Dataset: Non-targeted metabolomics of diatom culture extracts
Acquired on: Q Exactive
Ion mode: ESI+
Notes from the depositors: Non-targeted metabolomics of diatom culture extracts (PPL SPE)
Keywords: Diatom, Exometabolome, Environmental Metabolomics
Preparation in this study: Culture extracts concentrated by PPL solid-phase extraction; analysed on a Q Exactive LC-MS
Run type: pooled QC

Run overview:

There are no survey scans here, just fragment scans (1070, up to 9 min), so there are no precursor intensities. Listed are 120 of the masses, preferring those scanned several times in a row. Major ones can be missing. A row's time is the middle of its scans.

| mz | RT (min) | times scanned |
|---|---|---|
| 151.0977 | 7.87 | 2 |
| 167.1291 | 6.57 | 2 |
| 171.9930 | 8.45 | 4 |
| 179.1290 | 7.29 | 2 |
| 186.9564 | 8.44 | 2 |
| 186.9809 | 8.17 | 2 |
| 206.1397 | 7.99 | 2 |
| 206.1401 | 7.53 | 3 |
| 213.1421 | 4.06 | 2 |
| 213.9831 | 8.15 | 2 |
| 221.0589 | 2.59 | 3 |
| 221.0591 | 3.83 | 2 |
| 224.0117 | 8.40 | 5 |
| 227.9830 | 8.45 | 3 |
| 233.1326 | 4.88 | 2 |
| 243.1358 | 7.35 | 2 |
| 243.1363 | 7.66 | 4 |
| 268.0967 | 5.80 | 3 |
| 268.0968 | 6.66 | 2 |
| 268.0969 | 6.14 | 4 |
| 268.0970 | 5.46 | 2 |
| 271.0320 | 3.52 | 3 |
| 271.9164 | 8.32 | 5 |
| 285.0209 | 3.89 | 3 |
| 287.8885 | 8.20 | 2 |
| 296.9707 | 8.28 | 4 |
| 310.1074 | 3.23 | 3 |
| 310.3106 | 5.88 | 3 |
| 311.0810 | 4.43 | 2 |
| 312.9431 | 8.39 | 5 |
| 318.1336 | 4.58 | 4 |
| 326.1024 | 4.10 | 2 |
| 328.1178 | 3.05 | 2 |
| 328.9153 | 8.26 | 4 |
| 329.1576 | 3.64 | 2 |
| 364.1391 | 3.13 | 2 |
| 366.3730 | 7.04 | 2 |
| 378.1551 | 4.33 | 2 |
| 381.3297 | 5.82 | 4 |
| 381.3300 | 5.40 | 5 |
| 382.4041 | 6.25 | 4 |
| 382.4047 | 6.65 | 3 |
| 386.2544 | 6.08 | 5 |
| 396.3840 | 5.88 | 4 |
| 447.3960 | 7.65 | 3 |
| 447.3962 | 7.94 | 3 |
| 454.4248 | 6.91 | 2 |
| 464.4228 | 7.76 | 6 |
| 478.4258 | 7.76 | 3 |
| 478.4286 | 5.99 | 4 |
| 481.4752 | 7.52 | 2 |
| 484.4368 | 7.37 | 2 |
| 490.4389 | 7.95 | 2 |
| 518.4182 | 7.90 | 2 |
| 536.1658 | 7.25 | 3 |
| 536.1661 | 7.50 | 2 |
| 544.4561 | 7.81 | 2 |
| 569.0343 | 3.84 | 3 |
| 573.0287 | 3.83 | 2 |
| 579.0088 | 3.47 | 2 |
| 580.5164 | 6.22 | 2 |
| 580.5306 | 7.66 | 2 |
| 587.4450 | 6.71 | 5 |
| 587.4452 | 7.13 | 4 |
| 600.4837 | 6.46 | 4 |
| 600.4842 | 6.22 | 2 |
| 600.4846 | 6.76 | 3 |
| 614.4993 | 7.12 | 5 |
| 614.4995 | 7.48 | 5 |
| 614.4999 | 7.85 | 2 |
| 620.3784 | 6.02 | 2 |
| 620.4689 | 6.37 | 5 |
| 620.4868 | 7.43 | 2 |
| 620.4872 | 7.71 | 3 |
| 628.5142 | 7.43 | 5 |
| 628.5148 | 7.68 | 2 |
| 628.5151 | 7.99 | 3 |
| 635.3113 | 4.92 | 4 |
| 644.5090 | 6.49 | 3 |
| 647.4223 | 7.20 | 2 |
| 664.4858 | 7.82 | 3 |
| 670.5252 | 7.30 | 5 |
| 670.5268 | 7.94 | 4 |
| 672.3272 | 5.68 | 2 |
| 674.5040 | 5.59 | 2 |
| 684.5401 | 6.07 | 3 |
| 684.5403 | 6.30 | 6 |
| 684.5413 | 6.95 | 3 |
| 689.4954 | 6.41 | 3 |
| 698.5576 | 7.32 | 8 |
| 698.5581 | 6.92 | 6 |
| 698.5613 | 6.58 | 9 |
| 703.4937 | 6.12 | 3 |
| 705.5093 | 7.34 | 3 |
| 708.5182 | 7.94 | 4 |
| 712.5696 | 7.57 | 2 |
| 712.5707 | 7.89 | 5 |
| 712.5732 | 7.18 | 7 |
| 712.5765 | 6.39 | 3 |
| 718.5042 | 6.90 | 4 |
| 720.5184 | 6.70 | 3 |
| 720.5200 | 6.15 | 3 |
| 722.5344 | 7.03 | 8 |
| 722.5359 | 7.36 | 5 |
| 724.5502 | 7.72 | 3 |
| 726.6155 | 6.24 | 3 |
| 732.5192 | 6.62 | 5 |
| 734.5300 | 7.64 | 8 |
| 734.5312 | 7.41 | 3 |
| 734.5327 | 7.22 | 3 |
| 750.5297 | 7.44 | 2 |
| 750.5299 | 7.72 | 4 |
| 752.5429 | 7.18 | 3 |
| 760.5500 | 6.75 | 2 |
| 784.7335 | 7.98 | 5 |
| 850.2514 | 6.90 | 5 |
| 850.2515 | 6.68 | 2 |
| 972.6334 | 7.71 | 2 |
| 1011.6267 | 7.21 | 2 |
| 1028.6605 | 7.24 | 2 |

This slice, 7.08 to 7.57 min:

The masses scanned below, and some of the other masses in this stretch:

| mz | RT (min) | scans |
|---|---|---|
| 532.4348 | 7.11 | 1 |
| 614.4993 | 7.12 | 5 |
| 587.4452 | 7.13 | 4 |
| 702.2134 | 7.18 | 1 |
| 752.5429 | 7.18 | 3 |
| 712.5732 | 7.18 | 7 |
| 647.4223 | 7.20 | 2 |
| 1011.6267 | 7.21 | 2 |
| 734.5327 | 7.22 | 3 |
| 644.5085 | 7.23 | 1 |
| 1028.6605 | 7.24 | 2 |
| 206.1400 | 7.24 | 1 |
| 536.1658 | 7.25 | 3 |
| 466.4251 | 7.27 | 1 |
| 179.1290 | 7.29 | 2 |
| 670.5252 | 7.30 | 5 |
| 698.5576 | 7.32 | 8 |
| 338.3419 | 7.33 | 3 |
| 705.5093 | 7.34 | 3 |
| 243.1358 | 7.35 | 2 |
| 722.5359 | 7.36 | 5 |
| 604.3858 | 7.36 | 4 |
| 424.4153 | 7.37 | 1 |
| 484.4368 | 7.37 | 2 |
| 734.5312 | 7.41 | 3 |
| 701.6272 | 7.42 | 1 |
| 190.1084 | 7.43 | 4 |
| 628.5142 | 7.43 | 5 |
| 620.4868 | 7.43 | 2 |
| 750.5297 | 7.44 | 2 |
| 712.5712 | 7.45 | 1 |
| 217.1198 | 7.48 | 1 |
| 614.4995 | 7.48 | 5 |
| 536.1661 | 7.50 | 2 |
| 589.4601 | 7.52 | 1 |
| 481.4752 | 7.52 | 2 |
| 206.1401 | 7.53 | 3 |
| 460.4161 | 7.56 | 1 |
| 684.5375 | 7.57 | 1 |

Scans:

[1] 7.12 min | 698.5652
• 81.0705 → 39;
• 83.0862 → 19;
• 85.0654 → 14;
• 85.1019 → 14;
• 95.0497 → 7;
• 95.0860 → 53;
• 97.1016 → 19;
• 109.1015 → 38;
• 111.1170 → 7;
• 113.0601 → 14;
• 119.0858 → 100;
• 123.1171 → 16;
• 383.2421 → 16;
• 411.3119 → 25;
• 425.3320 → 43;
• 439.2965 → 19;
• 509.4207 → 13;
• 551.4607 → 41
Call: Fragments with one fitting formula: 123.1171 C9H15+, 119.0858 C9H11+, 113.0601 C6H9O2+, 111.1170 C8H15+, 109.1015 C8H13+, 97.1016 C7H13+, 95.0860 C7H11+, 95.0497 C6H7O+, 85.1019 C6H13+, 85.0654 C5H9O+, 83.0862 C6H11+, 81.0705 C6H9+. No formula scored well. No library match.

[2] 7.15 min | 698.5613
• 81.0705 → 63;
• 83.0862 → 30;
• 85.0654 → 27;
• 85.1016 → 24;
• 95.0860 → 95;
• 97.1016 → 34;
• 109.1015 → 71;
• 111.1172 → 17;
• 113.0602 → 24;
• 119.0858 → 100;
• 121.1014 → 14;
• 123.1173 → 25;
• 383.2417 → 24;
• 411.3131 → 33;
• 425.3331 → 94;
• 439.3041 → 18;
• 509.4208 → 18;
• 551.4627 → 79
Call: Fragments with one fitting formula: 123.1173 C9H15+, 121.1014 C9H13+, 119.0858 C9H11+, 113.0602 C6H9O2+, 111.1172 C8H15+, 109.1015 C8H13+, 97.1016 C7H13+, 95.0860 C7H11+, 85.1016 C6H13+, 85.0654 C5H9O+, 83.0862 C6H11+, 81.0705 C6H9+. No formula scored well. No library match.

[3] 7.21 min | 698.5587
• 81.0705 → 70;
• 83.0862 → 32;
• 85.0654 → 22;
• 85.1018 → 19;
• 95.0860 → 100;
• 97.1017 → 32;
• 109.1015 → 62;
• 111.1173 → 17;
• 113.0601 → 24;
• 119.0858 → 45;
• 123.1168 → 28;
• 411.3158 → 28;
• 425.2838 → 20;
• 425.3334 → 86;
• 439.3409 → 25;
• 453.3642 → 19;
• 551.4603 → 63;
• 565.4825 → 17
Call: Tentative composition C40H76NO8+.
Peaks: 565.4825 = C35H65O5+ (loss of C5H11NO3); 439.3409 = C26H47O5+; 123.1168 = C9H15+; 119.0858 = C9H11+; 113.0601 = C6H9O2+; 111.1173 = C8H15+; 109.1015 = C8H13+; 97.1017 = C7H13+; 95.0860 = C7H11+; 85.1018 = C6H13+; 85.0654 = C5H9O+; 83.0862 = C6H11+; 81.0705 = C6H9+

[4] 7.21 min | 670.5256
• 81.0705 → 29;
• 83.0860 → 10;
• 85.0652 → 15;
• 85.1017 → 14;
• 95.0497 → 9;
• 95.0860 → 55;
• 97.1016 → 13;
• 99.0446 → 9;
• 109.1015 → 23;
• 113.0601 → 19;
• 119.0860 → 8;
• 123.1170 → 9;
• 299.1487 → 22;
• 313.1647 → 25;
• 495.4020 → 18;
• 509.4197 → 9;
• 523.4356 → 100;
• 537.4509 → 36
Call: Tentative composition C38H72NO8+.
Peaks: 537.4509 = C33H61O5+ (loss of C5H11NO3); 523.4356 = C32H59O5+ (loss of C6H13NO3); 509.4197 = C31H57O5+ (loss of C7H15NO3); 313.1647 = C16H25O6+; 299.1487 = C15H23O6+; 123.1170 = C9H15+; 119.0860 = C9H11+; 113.0601 = C6H9O2+; 109.1015 = C8H13+; 99.0446 = C5H7O2+; 97.1016 = C7H13+; 95.0860 = C7H11+; 95.0497 = C6H7O+; 85.1017 = C6H13+; 85.0652 = C5H9O+; 83.0860 = C6H11+; 81.0705 = C6H9+

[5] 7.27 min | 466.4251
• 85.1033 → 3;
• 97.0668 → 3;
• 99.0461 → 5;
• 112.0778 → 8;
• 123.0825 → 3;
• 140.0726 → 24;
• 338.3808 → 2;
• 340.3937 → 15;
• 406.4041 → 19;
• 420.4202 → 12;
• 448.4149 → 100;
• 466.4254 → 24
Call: Tentative composition C29H56NO3+.
Peaks: 466.4254 = C29H56NO3+ precursor; 448.4149 = C29H54NO2+ (loss of H2O); 420.4202 = C28H54NO+ (loss of CH2O2); 406.4041 = C27H52NO+ (loss of C2H4O2); 340.3937 = C23H50N+ (loss of C6H6O3)

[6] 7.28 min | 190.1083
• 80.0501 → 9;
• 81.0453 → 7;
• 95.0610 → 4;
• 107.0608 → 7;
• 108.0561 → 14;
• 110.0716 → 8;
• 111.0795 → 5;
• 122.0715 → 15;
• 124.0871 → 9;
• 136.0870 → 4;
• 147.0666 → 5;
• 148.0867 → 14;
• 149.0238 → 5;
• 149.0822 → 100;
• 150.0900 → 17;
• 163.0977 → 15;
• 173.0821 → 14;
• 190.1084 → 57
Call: The ion is C9H12N5+.
Peaks: 190.1084 = C9H12N5+ precursor; 173.0821 = C9H9N4+ (loss of NH3); 163.0977 = C8H11N4+ (loss of HCN); 150.0900 = C7H10N4+•; 149.0822 = C7H9N4+ (loss of C2H3N); 148.0867 = C8H10N3+ (loss of CH2N2); 147.0666 = C7H7N4+ (loss of C2H5N); 136.0870 = C7H10N3+ (loss of C2H2N2); 124.0871 = C6H10N3+ (loss of C3H2N2); 122.0715 = C6H8N3+ (loss of C3H4N2); 110.0716 = C5H8N3+ (loss of C4H4N2); 108.0561 = C5H6N3+ (loss of C4H6N2); 107.0608 = C6H7N2+ (loss of C3H5N3); 95.0610 = C5H7N2+ (loss of C4H5N3); 81.0453 = C4H5N2+ (loss of C5H7N3); 80.0501 = C5H6N+ (loss of C4H6N4)

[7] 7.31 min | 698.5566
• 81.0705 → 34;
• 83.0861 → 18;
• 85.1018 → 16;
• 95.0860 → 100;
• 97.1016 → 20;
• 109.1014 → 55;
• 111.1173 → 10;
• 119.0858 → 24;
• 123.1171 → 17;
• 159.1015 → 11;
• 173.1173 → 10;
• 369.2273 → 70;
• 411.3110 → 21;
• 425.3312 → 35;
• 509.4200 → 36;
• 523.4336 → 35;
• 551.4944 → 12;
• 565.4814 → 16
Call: Tentative composition C40H76NO8+.
Peaks: 509.4200 = C31H57O5+ (loss of C9H19NO3); 411.3110 = C24H43O5+; 369.2273 = C20H33O6+; 173.1173 = C9H17O3+; 159.1015 = C8H15O3+; 123.1171 = C9H15+; 119.0858 = C9H11+; 111.1173 = C8H15+; 109.1014 = C8H13+; 97.1016 = C7H13+; 95.0860 = C7H11+; 85.1018 = C6H13+; 83.0861 = C6H11+; 81.0705 = C6H9+

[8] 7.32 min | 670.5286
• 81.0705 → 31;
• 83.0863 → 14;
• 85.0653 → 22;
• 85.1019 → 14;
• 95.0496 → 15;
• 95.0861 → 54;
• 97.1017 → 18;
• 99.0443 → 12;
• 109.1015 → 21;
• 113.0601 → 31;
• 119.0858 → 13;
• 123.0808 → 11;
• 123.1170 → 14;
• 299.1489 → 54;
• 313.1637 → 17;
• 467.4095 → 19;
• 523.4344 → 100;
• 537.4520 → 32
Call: Tentative composition C38H72NO8+. Likely class: Glycerolipids.
Peaks: 537.4520 = C33H61O5+ (loss of C5H11NO3); 467.4095 = C29H55O4+; 299.1489 = C15H23O6+; 123.1170 = C9H15+; 123.0808 = C8H11O+; 119.0858 = C9H11+; 113.0601 = C6H9O2+; 109.1015 = C8H13+; 99.0443 = C5H7O2+; 97.1017 = C7H13+; 95.0861 = C7H11+; 95.0496 = C6H7O+; 85.1019 = C6H13+; 85.0653 = C5H9O+; 83.0863 = C6H11+; 81.0705 = C6H9+

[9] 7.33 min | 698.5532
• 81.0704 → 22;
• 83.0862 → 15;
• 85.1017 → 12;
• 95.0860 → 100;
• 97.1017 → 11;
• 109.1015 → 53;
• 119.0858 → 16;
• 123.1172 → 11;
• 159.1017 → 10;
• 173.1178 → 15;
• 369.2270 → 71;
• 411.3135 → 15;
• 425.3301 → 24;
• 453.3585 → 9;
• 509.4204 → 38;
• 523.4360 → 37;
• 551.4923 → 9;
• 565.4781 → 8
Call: Tentative composition C40H76NO8+.
Peaks: 523.4360 = C32H59O5+ (loss of C8H17NO3); 509.4204 = C31H57O5+ (loss of C9H19NO3); 453.3585 = C27H49O5+; 411.3135 = C24H43O5+; 369.2270 = C20H33O6+; 173.1178 = C9H17O3+; 159.1017 = C8H15O3+; 123.1172 = C9H15+; 119.0858 = C9H11+; 109.1015 = C8H13+; 97.1017 = C7H13+; 95.0860 = C7H11+; 85.1017 = C6H13+; 83.0862 = C6H11+; 81.0704 = C6H9+

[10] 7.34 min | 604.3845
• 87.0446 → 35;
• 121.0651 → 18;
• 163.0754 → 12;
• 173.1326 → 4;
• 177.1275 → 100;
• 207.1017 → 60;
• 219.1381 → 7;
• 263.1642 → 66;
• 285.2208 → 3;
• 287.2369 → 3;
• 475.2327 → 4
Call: [M+NH4]+ of C34H50O8, probably Cc1cc(CCC(=O)OCCOCCOCCOC(=O)CCc2cc(C)c(O)c(C(C)(C)C)c2)cc(C(C)(C)C)c1O. Likely class: Benzene and substituted derivatives.
Peaks: 263.1642 = C16H23O3+; 219.1381 = C14H19O2+; 207.1017 = C12H15O3+; 177.1275 = C12H17O+; 173.1326 = C13H17+; 163.0754 = C10H11O2+; 121.0651 = C8H9O+; 87.0446 = C4H7O2+
Candidates for C34H50O8 [M+NH4]+, with the chance of each: Cc1cc(CCC(=O)OCCOCCOCCOC(=O)CCc2cc(C)c(O)c(C(C)(C)C)c2)cc(C(C)(C)C)c1O 84%; none of these 16%

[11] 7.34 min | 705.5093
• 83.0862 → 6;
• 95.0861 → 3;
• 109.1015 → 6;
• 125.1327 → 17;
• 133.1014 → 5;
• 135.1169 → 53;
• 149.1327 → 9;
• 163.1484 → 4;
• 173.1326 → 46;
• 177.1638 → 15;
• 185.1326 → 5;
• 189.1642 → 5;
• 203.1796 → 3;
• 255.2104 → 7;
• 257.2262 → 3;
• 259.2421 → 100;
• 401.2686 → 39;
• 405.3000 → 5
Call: Likely formula C45H68O6 ([M+H]+, ion C45H69O6+). Likely class: Prenol lipids.
Peaks: 405.3000 = C25H41O4+; 401.2686 = C25H37O4+; 259.2421 = C19H31+; 255.2104 = C19H27+; 189.1642 = C14H21+; 185.1326 = C14H17+; 177.1638 = C13H21+; 173.1326 = C13H17+; 163.1484 = C12H19+; 149.1327 = C11H17+; 135.1169 = C10H15+; 133.1014 = C10H13+; 125.1327 = C9H17+; 109.1015 = C8H13+; 83.0862 = C6H11+
Candidates for C45H68O6 [M+H]+, with the chance of each: CC(C)c1ccc2c(c1)CCC1C(C)(C(=O)OCC(CO)(CO)COC(=O)C3(C)CCCC4(C)C5CCC(C(C)C)C=C5CCC34)CCCC21C (in silico) 8%; CC(C)C1=CC2=CCC3C(C)(C(=O)OCCOCCOCOC(=O)C4(C)CCCC5(C)C6CCC(C(C)C)=CC6=CCC45)CCCC3(C)C2CC1 5%; none of these 87%

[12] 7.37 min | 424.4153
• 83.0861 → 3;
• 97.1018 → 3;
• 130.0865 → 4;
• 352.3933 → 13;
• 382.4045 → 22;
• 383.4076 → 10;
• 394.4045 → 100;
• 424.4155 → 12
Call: Tentative composition C27H54NO2+.
Peaks: 424.4155 = C27H54NO2+ precursor; 394.4045 = C26H52NO+ (loss of CH2O); 382.4045 = C25H52NO+ (loss of C2H2O); 352.3933 = C24H50N+ (loss of C3H4O2); 130.0865 = C6H12NO2+

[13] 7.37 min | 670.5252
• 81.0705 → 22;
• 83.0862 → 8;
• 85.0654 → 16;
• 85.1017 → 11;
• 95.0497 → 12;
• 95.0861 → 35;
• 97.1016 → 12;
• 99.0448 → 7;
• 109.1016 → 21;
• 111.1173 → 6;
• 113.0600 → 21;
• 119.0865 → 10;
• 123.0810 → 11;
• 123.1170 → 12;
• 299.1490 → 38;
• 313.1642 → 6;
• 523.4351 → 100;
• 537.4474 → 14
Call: Tentative composition C38H72NO8+.
Peaks: 523.4351 = C32H59O5+ (loss of C6H13NO3); 313.1642 = C16H25O6+; 299.1490 = C15H23O6+; 123.1170 = C9H15+; 123.0810 = C8H11O+; 119.0865 = C9H11+; 113.0600 = C6H9O2+; 111.1173 = C8H15+; 109.1016 = C8H13+; 99.0448 = C5H7O2+; 97.1016 = C7H13+; 95.0861 = C7H11+; 95.0497 = C6H7O+; 85.1017 = C6H13+; 85.0654 = C5H9O+; 83.0862 = C6H11+; 81.0705 = C6H9+

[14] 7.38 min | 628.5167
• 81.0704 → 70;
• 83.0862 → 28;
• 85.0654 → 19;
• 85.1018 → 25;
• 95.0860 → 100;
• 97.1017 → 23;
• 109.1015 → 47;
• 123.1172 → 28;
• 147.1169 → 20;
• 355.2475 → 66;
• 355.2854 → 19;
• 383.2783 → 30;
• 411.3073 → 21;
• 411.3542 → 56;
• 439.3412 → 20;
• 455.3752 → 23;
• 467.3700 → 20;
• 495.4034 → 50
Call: Tentative composition C36H70NO7+.
Peaks: 455.3752 = C27H51O5+ (loss of C9H19NO2); 439.3412 = C26H47O5+ (loss of C10H23NO2); 355.2854 = C21H39O4+; 355.2475 = C20H35O5+; 147.1169 = C11H15+; 123.1172 = C9H15+; 109.1015 = C8H13+; 97.1017 = C7H13+; 95.0860 = C7H11+; 85.1018 = C6H13+; 85.0654 = C5H9O+; 83.0862 = C6H11+; 81.0704 = C6H9+

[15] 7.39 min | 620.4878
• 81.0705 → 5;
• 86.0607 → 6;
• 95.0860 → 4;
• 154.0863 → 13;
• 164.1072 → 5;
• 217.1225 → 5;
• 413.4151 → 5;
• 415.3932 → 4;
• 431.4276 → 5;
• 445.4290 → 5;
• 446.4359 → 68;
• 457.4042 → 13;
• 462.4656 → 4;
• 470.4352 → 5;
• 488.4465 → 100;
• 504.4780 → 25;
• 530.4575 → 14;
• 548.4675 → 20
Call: Mass differences fit C5H8O4 to 488.4465. Candidate ion formulas, none certain: C37H66NO6+ 0.84. Assuming C37H66NO6+: assigned product ions: 548.4675 C34H62NO4+, 530.4575 C34H60NO3+, 504.4780 C33H62NO2+, 488.4465 C32H58NO2+, 470.4352 C32H56NO+, 457.4042 C31H53O2+, 446.4359 C30H56NO+, 431.4276 C30H55O+, 413.4151 C30H53+, 217.1225 C14H17O2+, 164.1072 C10H14NO+, 154.0863 C8H12NO2+, 81.0705 C6H9+. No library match.

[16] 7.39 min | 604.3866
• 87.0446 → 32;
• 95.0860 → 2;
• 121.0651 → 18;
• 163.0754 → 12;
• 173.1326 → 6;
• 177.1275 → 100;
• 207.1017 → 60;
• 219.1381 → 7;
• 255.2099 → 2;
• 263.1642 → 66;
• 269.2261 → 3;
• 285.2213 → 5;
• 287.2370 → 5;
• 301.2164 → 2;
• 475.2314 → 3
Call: [M+NH4]+ of C34H50O8, probably Cc1cc(CCC(=O)OCCOCCOCCOC(=O)CCc2cc(C)c(O)c(C(C)(C)C)c2)cc(C(C)(C)C)c1O. Likely class: Benzene and substituted derivatives.
Peaks: 287.2370 = C20H31O+; 285.2213 = C20H29O+; 263.1642 = C16H23O3+; 219.1381 = C14H19O2+; 207.1017 = C12H15O3+; 177.1275 = C12H17O+; 173.1326 = C13H17+; 163.0754 = C10H11O2+; 121.0651 = C8H9O+; 87.0446 = C4H7O2+
Candidates for C34H50O8 [M+NH4]+, with the chance of each: Cc1cc(CCC(=O)OCCOCCOCCOC(=O)CCc2cc(C)c(O)c(C(C)(C)C)c2)cc(C(C)(C)C)c1O 83%; none of these 17%

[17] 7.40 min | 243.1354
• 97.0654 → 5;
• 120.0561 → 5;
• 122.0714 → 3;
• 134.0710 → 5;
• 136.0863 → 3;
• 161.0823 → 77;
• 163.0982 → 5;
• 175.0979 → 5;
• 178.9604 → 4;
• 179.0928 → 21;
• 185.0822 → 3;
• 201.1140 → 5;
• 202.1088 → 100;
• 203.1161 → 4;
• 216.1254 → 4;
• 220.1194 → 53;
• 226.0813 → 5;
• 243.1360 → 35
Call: The ion is C12H15N6+. Another ion of the same compound would help confirm this.
Peaks: 243.1360 = C12H15N6+ precursor; 202.1088 = C10H12N5+ (loss of C2H3N); 201.1140 = C11H13N4+ (loss of CH2N2); 175.0979 = C9H11N4+ (loss of C3H4N2); 163.0982 = C8H11N4+ (loss of C4H4N2); 161.0823 = C8H9N4+ (loss of C4H6N2); 134.0710 = C7H8N3+ (loss of C5H7N3); 120.0561 = C6H6N3+ (loss of C6H9N3)

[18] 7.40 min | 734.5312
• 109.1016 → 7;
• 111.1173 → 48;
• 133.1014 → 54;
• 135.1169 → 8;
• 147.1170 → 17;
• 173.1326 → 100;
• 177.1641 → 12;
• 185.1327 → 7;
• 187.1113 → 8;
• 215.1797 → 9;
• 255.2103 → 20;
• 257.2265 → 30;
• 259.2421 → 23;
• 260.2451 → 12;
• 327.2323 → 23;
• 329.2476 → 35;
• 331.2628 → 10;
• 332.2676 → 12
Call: Fragments with one fitting formula: 173.1326 C13H17+, 147.1170 C11H15+, 135.1169 C10H15+, 133.1014 C10H13+, 111.1173 C8H15+, 109.1016 C8H13+. No formula scored well. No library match.

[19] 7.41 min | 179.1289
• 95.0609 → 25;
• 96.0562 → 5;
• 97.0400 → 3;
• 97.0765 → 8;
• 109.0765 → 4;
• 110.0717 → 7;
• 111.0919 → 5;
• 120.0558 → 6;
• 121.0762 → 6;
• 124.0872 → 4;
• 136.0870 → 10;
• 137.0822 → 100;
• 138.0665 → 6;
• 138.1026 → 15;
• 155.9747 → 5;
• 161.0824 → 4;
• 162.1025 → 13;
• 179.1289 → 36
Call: The ion is C9H15N4+.
Peaks: 179.1289 = C9H15N4+ precursor; 162.1025 = C9H12N3+ (loss of NH3); 138.1026 = C7H12N3+ (loss of C2H3N); 137.0822 = C6H9N4+ (loss of C3H6); 136.0870 = C7H10N3+ (loss of C2H5N); 121.0762 = C7H9N2+ (loss of C2H6N2); 120.0558 = C6H6N3+ (loss of C3H9N); 111.0919 = C6H11N2+ (loss of C3H4N2); 110.0717 = C5H8N3+ (loss of C4H7N); 97.0765 = C5H9N2+ (loss of C4H6N2); 96.0562 = C4H6N3+ (loss of C5H9N); 95.0609 = C5H7N2+ (loss of C4H8N2)

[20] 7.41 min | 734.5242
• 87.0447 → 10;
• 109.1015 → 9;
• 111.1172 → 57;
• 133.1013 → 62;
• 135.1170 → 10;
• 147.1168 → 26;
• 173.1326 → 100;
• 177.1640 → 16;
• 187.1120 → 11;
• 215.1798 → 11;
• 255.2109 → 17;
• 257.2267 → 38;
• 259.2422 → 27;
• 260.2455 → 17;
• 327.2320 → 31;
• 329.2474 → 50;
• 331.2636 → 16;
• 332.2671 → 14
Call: Fragments with one fitting formula: 173.1326 C13H17+, 147.1168 C11H15+, 135.1170 C10H15+, 133.1013 C10H13+, 111.1172 C8H15+, 109.1015 C8H13+, 87.0447 C4H7O2+. No formula scored well. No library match.

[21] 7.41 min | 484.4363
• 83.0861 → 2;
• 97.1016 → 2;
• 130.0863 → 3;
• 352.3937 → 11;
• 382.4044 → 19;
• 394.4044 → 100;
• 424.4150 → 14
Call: The ion is C29H58NO4+.
Peaks: 424.4150 = C27H54NO2+ (loss of C2H4O2); 394.4044 = C26H52NO+ (loss of C3H6O3); 382.4044 = C25H52NO+ (loss of C4H6O3); 352.3937 = C24H50N+ (loss of C5H8O4)

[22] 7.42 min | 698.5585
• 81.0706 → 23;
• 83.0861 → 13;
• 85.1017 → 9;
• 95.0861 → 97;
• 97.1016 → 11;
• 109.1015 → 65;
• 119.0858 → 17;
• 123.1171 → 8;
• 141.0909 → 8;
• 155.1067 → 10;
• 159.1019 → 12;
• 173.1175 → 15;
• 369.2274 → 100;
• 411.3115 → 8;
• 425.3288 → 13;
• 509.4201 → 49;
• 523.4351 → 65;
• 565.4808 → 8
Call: Tentative composition C40H76NO8+.
Peaks: 523.4351 = C32H59O5+ (loss of C8H17NO3); 509.4201 = C31H57O5+ (loss of C9H19NO3); 425.3288 = C25H45O5+; 411.3115 = C24H43O5+; 369.2274 = C20H33O6+; 173.1175 = C9H17O3+; 159.1019 = C8H15O3+; 155.1067 = C9H15O2+; 141.0909 = C8H13O2+; 123.1171 = C9H15+; 119.0858 = C9H11+; 109.1015 = C8H13+; 97.1016 = C7H13+; 95.0861 = C7H11+; 85.1017 = C6H13+; 83.0861 = C6H11+; 81.0706 = C6H9+

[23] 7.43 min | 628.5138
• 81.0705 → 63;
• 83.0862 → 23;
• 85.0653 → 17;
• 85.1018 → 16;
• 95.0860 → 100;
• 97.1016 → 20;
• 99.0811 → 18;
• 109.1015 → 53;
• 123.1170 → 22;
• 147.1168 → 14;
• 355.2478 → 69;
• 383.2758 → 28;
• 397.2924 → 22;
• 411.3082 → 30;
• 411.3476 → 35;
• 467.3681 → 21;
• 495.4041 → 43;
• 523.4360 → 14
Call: Tentative composition C36H70NO7+.
Peaks: 523.4360 = C32H59O5+ (loss of C4H11NO2); 495.4041 = C30H55O5+ (loss of C6H15NO2); 411.3476 = C25H47O4+; 355.2478 = C20H35O5+; 147.1168 = C11H15+; 123.1170 = C9H15+; 109.1015 = C8H13+; 99.0811 = C6H11O+; 97.1016 = C7H13+; 95.0860 = C7H11+; 85.1018 = C6H13+; 85.0653 = C5H9O+; 83.0862 = C6H11+; 81.0705 = C6H9+

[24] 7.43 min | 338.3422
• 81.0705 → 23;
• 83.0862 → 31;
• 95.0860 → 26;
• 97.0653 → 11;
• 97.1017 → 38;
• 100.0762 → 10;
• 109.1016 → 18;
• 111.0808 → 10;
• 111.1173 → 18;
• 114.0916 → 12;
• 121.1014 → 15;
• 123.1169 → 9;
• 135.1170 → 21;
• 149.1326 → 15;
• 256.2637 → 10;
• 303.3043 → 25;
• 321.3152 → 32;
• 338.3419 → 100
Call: Likely formula C22H43NO ([M+H]+, ion C22H44NO+). Likely class: Fatty Acyls.
Peaks: 338.3419 = C22H44NO+ precursor; 321.3152 = C22H41O+ (loss of NH3); 303.3043 = C22H39+ (loss of H2O + NH3); 256.2637 = C16H34NO+ (loss of C6H10); 149.1326 = C11H17+; 135.1170 = C10H15+; 123.1169 = C9H15+; 121.1014 = C9H13+; 114.0916 = C6H12NO+; 111.1173 = C8H15+; 111.0808 = C7H11O+; 109.1016 = C8H13+; 100.0762 = C5H10NO+; 97.1017 = C7H13+; 97.0653 = C6H9O+; 95.0860 = C7H11+; 83.0862 = C6H11+; 81.0705 = C6H9+

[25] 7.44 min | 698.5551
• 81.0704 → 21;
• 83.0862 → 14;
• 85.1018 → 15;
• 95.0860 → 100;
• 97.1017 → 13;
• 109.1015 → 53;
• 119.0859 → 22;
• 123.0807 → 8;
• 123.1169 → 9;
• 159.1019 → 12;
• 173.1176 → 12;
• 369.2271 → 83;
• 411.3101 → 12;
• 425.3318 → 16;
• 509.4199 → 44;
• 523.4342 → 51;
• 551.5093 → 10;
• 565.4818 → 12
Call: Tentative composition C40H76NO8+.
Peaks: 565.4818 = C35H65O5+ (loss of C5H11NO3); 551.5093 = C38H65NO+•; 509.4199 = C31H57O5+ (loss of C9H19NO3); 411.3101 = C24H43O5+; 369.2271 = C20H33O6+; 173.1176 = C9H17O3+; 159.1019 = C8H15O3+; 123.1169 = C9H15+; 123.0807 = C8H11O+; 119.0859 = C9H11+; 109.1015 = C8H13+; 97.1017 = C7H13+; 95.0860 = C7H11+; 85.1018 = C6H13+; 83.0862 = C6H11+; 81.0704 = C6H9+

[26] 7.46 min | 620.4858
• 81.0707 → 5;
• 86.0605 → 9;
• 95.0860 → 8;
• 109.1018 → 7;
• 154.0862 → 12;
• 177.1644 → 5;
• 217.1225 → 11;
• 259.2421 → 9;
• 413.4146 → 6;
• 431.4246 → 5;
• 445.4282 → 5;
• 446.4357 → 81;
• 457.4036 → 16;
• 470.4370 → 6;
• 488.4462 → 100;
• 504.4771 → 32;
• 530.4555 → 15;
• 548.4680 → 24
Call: Mass differences fit C5H8O4 to 488.4462. Fragments with one fitting formula: 109.1018 C8H13+, 95.0860 C7H11+, 86.0605 C4H8NO+. Candidate ion formulas, none certain: C37H66NO6+ 0.31. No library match.

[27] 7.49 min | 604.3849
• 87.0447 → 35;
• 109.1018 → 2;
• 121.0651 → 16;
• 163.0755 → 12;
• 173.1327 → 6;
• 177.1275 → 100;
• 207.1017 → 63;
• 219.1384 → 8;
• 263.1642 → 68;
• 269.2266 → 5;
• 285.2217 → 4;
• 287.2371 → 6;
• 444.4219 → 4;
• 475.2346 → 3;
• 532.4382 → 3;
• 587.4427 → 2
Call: [M+NH4]+ of C34H50O8, probably Cc1cc(CCC(=O)OCCOCCOCCOC(=O)CCc2cc(C)c(O)c(C(C)(C)C)c2)cc(C(C)(C)C)c1O. Likely class: Benzene and substituted derivatives.
Peaks: 287.2371 = C20H31O+; 269.2266 = C20H29+; 263.1642 = C16H23O3+; 219.1384 = C14H19O2+; 207.1017 = C12H15O3+; 177.1275 = C12H17O+; 173.1327 = C13H17+; 163.0755 = C10H11O2+; 121.0651 = C8H9O+; 87.0447 = C4H7O2+
Candidates for C34H50O8 [M+NH4]+, with the chance of each: Cc1cc(CCC(=O)OCCOCCOCCOC(=O)CCc2cc(C)c(O)c(C(C)(C)C)c2)cc(C(C)(C)C)c1O 83%; none of these 17%

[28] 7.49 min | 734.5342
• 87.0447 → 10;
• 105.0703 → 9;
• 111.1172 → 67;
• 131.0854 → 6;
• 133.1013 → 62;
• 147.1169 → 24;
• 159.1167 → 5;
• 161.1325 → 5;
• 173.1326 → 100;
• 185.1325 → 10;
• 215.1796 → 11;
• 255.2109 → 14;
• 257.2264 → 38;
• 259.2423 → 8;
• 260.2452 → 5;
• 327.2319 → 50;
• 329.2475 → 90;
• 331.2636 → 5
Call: Candidate ion formulas, none certain: C39H77NO9P+ 0.75; C46H72NO6+ 0.22. Top candidate: [M+H]+ of C39H76NO9P. Assuming C39H77NO9P+: peaks explained: 331.2636 C22H35O2+, 329.2475 C22H33O2+, 259.2423 C19H31+, 257.2264 C19H29+, 255.2109 C19H27+, 215.1796 C16H23+, 185.1325 C14H17+, 173.1326 C13H17+, 161.1325 C12H17+, 159.1167 C12H15+, 147.1169 C11H15+, 133.1013 C10H13+, 131.0854 C10H11+, 111.1172 C8H15+, 105.0703 C8H9+, 87.0447 C4H7O2+. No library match.

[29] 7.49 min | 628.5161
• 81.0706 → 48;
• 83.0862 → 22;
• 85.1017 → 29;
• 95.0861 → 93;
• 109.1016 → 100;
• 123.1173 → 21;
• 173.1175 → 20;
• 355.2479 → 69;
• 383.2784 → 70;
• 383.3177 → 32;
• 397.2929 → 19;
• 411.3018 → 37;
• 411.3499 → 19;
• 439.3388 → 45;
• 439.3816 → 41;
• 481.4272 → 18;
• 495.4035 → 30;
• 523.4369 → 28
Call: Tentative composition C36H70NO7+.
Peaks: 523.4369 = C32H59O5+ (loss of C4H11NO2); 495.4035 = C30H55O5+ (loss of C6H15NO2); 481.4272 = C30H57O4+ (loss of C6H13NO3); 439.3816 = C27H51O4+ (loss of C9H19NO3); 411.3499 = C25H47O4+; 383.3177 = C23H43O4+; 355.2479 = C20H35O5+; 173.1175 = C9H17O3+; 123.1173 = C9H15+; 109.1016 = C8H13+; 95.0861 = C7H11+; 85.1017 = C6H13+; 83.0862 = C6H11+; 81.0706 = C6H9+

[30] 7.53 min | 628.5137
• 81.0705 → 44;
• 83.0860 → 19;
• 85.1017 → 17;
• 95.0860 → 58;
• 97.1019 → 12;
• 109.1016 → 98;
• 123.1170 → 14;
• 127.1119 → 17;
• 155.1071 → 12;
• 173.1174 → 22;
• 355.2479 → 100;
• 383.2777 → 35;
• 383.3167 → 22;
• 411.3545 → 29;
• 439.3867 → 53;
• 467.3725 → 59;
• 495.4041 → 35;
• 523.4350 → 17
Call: Tentative composition C36H70NO7+.
Peaks: 523.4350 = C32H59O5+ (loss of C4H11NO2); 495.4041 = C30H55O5+ (loss of C6H15NO2); 467.3725 = C28H51O5+ (loss of C8H19NO2); 383.3167 = C23H43O4+; 355.2479 = C20H35O5+; 173.1174 = C9H17O3+; 155.1071 = C9H15O2+; 127.1119 = C8H15O+; 123.1170 = C9H15+; 109.1016 = C8H13+; 97.1019 = C7H13+; 95.0860 = C7H11+; 85.1017 = C6H13+; 83.0860 = C6H11+; 81.0705 = C6H9+

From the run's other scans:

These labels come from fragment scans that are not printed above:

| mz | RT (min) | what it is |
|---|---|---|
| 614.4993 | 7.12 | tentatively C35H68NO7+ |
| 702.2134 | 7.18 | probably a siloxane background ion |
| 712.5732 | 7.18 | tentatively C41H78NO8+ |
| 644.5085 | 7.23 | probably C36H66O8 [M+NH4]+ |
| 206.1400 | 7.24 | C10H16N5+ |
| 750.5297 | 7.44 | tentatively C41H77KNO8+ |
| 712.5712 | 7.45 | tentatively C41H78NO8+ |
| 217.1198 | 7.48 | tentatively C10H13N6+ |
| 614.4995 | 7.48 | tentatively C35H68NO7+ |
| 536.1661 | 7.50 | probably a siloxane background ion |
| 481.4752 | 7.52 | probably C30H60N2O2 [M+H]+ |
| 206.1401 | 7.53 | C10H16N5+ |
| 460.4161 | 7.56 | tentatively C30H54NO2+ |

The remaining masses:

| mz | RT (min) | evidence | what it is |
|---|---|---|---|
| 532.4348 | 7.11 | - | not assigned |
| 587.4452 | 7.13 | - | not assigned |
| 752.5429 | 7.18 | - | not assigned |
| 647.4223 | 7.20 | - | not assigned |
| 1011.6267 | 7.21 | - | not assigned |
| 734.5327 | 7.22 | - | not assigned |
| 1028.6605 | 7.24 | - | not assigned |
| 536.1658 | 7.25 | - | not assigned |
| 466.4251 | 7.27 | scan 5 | tentatively C29H56NO3+ |
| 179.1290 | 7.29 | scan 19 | C9H15N4+ |
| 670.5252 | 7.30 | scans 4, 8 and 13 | tentatively C38H72NO8+ |
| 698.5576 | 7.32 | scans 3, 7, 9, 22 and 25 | tentatively C40H76NO8+ |
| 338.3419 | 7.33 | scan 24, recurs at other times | probably C22H43NO [M+H]+ (perhaps background, or a peak's tail) |
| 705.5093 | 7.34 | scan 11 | probably C45H68O6 [M+H]+ |
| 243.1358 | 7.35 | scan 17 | probably C12H15N6+ |
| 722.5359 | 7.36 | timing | probably [M+NH4]+ of the molecule that gives 705.5093 (C45H68O6) |
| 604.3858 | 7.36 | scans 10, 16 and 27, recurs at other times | likely Cc1cc(CCC(=O)OCCOCCOCCOC(=O)CCc2cc(C)c(O)c(C(C)(C)C)c2)cc(C(C)(C)C)c1O, C34H50O8 [M+NH4]+, usually a lab contaminant (perhaps background, or a peak's tail) |
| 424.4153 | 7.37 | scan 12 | tentatively C27H54NO2+ |
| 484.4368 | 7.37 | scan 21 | C29H58NO4+ |
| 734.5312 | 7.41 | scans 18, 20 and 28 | not assigned |
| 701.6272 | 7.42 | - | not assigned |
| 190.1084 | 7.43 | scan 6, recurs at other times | C9H12N5+ (perhaps background, or a peak's tail) |
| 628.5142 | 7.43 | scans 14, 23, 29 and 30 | tentatively C36H70NO7+ |
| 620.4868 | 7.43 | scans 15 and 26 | not assigned |
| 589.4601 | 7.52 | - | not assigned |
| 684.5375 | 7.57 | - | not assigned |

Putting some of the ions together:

- At 7.34 min, 2 masses probably come from one molecule, C45H68O6: 705.5093 [M+H]+ and 722.5359 [M+NH4]+.